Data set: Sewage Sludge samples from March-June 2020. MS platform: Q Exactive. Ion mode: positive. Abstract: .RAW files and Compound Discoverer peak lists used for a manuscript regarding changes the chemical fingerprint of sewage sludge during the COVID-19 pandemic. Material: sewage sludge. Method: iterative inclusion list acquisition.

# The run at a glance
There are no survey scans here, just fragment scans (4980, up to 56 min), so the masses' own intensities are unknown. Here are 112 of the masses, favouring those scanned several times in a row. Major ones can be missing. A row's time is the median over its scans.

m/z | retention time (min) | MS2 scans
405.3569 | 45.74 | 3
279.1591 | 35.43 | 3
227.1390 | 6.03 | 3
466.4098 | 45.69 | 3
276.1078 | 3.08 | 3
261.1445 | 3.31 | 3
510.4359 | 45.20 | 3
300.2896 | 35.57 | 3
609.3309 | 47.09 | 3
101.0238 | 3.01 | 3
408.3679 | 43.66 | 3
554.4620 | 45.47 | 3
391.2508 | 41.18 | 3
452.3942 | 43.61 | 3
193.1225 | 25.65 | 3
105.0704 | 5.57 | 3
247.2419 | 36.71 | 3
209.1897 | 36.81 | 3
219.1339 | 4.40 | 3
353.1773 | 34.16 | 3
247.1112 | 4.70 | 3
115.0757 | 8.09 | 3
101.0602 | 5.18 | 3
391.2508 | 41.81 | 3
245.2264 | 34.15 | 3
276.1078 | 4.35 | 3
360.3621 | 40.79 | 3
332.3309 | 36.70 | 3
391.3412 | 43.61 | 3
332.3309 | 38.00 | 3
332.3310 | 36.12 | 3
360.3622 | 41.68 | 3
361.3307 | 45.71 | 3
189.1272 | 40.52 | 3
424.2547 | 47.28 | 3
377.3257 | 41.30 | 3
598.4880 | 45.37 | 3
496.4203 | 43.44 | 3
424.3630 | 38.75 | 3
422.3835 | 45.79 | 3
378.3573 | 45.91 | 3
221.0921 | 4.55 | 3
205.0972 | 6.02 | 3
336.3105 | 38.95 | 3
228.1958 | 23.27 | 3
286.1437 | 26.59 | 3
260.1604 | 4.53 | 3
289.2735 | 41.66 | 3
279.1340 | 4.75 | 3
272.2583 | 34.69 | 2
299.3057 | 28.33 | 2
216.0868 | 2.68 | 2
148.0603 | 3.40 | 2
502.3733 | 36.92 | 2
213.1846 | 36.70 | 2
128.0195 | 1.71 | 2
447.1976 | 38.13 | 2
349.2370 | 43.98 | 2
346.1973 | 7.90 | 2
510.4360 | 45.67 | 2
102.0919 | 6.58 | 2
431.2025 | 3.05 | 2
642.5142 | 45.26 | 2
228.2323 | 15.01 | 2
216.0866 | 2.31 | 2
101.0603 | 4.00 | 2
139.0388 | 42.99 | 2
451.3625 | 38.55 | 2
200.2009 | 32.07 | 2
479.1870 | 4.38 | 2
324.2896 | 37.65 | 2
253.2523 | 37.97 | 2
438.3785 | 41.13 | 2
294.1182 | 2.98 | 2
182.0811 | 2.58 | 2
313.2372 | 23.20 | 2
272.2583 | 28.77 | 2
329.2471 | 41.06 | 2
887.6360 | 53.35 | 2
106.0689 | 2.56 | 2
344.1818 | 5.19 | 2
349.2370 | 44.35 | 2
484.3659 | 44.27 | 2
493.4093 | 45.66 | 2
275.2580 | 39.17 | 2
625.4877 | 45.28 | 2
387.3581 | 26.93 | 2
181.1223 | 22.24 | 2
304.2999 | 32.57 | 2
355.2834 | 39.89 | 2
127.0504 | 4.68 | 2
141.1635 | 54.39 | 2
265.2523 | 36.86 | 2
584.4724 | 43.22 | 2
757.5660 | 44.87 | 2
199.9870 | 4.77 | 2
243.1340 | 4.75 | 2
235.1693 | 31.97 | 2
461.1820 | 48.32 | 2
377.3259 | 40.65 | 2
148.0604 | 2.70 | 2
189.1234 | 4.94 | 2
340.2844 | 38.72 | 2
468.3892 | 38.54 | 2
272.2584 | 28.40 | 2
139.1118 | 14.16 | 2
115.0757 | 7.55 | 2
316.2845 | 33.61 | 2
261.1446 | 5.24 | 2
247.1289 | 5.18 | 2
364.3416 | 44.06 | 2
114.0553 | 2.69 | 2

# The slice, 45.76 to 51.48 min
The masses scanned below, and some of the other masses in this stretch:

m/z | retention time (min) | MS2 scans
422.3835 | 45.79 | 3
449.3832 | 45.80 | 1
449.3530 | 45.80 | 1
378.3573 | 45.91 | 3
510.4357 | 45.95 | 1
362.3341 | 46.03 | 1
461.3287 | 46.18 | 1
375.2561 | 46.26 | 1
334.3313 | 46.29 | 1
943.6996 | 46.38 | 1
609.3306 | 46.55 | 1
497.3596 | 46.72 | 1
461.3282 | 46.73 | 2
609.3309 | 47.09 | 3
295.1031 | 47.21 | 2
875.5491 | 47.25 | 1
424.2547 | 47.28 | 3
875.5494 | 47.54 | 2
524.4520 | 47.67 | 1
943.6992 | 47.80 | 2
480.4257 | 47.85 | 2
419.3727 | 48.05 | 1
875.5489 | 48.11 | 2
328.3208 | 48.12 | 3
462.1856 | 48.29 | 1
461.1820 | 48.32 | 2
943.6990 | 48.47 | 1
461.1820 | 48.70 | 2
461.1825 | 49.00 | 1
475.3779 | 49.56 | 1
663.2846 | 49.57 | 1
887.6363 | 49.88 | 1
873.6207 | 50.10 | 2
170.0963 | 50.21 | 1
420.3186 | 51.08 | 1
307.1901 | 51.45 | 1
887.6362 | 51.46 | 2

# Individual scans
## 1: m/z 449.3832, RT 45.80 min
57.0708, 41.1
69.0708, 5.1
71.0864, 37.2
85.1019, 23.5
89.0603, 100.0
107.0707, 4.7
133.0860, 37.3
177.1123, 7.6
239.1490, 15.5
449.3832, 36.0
Tentatively CCCCCCCCCCCCCCCOCCOCCOCCOCCOCCO or a related isomer (C25H52O6, [M+H]+).
Annotated peaks: 57.0708 = C4H9+; 69.0708 = C5H9+; 71.0864 = C5H11+; 85.1019 = C6H13+; 107.0707 = C4H11O3+; 239.1490 = C10H23O6+; 449.3832 = C25H53O6+ precursor

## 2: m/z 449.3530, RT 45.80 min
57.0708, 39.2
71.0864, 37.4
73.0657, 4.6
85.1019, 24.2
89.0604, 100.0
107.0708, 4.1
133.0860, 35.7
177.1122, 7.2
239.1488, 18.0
By mass alone: 133.0860 C6H13O3+, 89.0604 C4H9O2+, 85.1019 C6H13+. Commonly read as 133.0860 (polyethylene glycol unit), 89.0604 (polyethylene glycol unit), though other structures fit. Formula: undetermined. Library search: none.

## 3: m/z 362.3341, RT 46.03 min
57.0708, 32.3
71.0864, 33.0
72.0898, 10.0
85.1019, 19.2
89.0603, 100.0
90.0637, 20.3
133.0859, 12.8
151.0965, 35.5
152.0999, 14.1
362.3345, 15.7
Likely formula C21H44O4 ([M+H]+, ion C21H45O4+). What was isolated is the M+1 isotope of that ion.

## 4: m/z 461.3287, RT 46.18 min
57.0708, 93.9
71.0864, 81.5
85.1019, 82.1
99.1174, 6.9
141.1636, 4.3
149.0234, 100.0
By mass alone: 99.1174 C7H15+, 85.1019 C6H13+. Formula: undetermined. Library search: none.

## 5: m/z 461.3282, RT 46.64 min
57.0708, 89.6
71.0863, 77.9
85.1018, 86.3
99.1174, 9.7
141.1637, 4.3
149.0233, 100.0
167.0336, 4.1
By mass alone: 99.1174 C7H15+, 85.1018 C6H13+. Formula: undetermined. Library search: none.

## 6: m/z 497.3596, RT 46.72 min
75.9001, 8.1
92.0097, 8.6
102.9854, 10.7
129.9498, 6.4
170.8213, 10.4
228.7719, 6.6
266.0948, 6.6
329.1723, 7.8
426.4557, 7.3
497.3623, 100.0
Ion formula C30H50NaO4+; adduct and structure open. This ion alone may not settle the call.

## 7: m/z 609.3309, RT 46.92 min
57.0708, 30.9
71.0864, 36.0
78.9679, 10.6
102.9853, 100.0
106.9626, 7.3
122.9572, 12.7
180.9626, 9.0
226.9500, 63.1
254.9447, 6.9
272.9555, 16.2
Tentative composition C30H57O6S3+.
Annotated peaks: 57.0708 = C4H9+; 71.0864 = C5H11+; 78.9679 = CH3S2+; 102.9853 = C3H3O2S+; 106.9626 = C2H3OS2+; 122.9572 = C2H3O2S2+; 180.9626 = C4H5O4S2+

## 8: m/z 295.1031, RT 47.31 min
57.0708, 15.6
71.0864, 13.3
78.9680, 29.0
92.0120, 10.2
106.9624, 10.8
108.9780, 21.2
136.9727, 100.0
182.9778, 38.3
Likely formula C12H22O4S2 ([M+H]+, ion C12H23O4S2+).
Annotated peaks: 57.0708 = C4H9+; 71.0864 = C5H11+; 78.9680 = CH3S2+; 106.9624 = C2H3OS2+; 108.9780 = C2H5OS2+; 136.9727 = C3H5O2S2+; 182.9778 = C4H7O4S2+

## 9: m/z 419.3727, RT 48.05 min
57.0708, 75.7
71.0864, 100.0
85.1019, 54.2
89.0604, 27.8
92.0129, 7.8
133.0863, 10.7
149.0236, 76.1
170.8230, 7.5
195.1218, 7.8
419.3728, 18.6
Tentative composition C24H51O5+.
Annotated peaks: 57.0708 = C4H9+; 71.0864 = C5H11+; 85.1019 = C6H13+; 419.3728 = C24H51O5+ precursor
Possible structures for C24H50O5 [M+H]+ (probability): 2-[2-[2-(2-hexadecoxyethoxy)ethoxy]ethoxy]ethanol, CCCCCCCCCCCCCCCCOCCOCCOCCOCCO 0.49; other 0.51

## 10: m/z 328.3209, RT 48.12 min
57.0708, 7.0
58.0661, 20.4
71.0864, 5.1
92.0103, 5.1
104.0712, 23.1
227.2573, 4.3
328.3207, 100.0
[M+H]+ of C20H41NO2; probably carboxymethyl-hexadecyl-dimethylazanium, CCCCCCCCCCCCCCCC[N+](C)(C)CC(=O)[O-] or a near isomer.
Annotated peaks: 57.0708 = C4H9+; 58.0661 = C3H8N+; 71.0864 = C5H11+; 104.0712 = C4H10NO2+; 328.3207 = C20H42NO2+ precursor

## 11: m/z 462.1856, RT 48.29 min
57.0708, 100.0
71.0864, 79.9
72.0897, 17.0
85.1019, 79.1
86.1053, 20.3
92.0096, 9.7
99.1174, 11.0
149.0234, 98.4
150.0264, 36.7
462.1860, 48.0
By mass alone: 149.0234 C8H5O3+, 99.1174 C7H15+, 85.1019 C6H13+. Commonly read as 149.0234 (phthalate), though other structures fit. Formula: undetermined. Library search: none.

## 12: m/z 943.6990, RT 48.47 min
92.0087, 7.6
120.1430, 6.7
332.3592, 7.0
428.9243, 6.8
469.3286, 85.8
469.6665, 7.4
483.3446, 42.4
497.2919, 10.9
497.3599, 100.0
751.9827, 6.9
Tentative composition C58H96NaO8+.

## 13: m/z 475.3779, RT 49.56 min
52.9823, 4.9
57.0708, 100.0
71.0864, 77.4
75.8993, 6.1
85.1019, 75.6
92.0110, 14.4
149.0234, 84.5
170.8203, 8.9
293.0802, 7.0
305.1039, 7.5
Likely formula C30H50O4 ([M+H]+, ion C30H51O4+). Likely class: Benzene and substituted derivatives.
Annotated peaks: 57.0708 = C4H9+; 71.0864 = C5H11+; 85.1019 = C6H13+; 149.0234 = C8H5O3+
Possible structures for C30H50O4 [M+H]+ (probability): bis(9-methyldecyl) benzene-1,2-dicarboxylate, CC(C)CCCCCCCCOC(=O)c1ccccc1C(=O)OCCCCCCCCC(C)C 0.15; Diundecyl phthalate, CCCCCCCCCCCOC(=O)c1ccccc1C(=O)OCCCCCCCCCCC 0.07; bis(3,7,7-trimethyloctyl) benzene-1,2-dicarboxylate, CC(CCCC(C)(C)C)CCOC(=O)c1ccccc1C(=O)OCCC(C)CCCC(C)(C)C 0.05; other 0.73

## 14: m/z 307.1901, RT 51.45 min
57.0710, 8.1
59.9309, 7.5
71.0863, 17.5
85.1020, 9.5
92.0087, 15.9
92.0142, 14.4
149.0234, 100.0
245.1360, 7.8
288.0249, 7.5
Candidate ion formulas, none certain: C18H27O4+, score 0.67. If right, neutral C18H26O4, [M+H]+. Under C18H27O4+: fragment formulas: 149.0234 C8H5O3+, 85.1020 C6H13+, 71.0863 C5H11+, 57.0710 C4H9+. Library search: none.

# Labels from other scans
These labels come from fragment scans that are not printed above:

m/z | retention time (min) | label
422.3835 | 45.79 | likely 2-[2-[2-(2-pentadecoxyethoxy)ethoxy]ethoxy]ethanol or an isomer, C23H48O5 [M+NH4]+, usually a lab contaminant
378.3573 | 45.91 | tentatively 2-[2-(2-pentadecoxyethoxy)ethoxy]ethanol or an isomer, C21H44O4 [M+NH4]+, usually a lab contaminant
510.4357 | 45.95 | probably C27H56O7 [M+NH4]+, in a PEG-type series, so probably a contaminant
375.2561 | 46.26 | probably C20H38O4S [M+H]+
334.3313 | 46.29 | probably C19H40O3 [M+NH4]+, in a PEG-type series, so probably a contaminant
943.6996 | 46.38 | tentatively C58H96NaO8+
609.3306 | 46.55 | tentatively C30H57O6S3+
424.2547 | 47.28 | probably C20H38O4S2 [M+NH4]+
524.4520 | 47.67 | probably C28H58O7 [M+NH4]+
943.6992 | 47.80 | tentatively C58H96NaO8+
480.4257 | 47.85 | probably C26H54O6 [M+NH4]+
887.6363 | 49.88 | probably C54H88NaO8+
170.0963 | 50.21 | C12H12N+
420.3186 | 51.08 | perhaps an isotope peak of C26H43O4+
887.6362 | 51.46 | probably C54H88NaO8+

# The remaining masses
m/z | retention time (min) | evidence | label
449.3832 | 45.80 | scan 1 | tentatively CCCCCCCCCCCCCCCOCCOCCOCCOCCOCCO or an isomer, C25H52O6 [M+H]+, usually a lab contaminant
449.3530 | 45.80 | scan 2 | unlabelled
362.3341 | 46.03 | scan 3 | perhaps an isotope peak of C21H45O4+
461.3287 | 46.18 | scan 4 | unlabelled
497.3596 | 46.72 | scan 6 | probably C30H50NaO4+
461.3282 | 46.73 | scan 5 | unlabelled
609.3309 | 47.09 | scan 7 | tentatively C30H57O6S3+
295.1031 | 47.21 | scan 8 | probably C12H22O4S2 [M+H]+
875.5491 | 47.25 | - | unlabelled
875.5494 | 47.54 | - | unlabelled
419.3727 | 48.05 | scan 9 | tentatively C24H51O5+
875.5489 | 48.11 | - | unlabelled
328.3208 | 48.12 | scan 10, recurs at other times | likely carboxymethyl-hexadecyl-dimethylazanium or an isomer, C20H41NO2 [M+H]+, usually a lab contaminant (perhaps background, or a peak's tail)
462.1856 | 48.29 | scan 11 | unlabelled
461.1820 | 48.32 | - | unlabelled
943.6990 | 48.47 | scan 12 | tentatively C58H96NaO8+
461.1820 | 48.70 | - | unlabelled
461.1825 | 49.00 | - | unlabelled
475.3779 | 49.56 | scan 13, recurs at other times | probably C30H50O4 [M+H]+ (perhaps background, or a peak's tail)
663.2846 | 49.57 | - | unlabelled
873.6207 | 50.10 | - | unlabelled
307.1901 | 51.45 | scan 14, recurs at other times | unlabelled (perhaps background, or a peak's tail)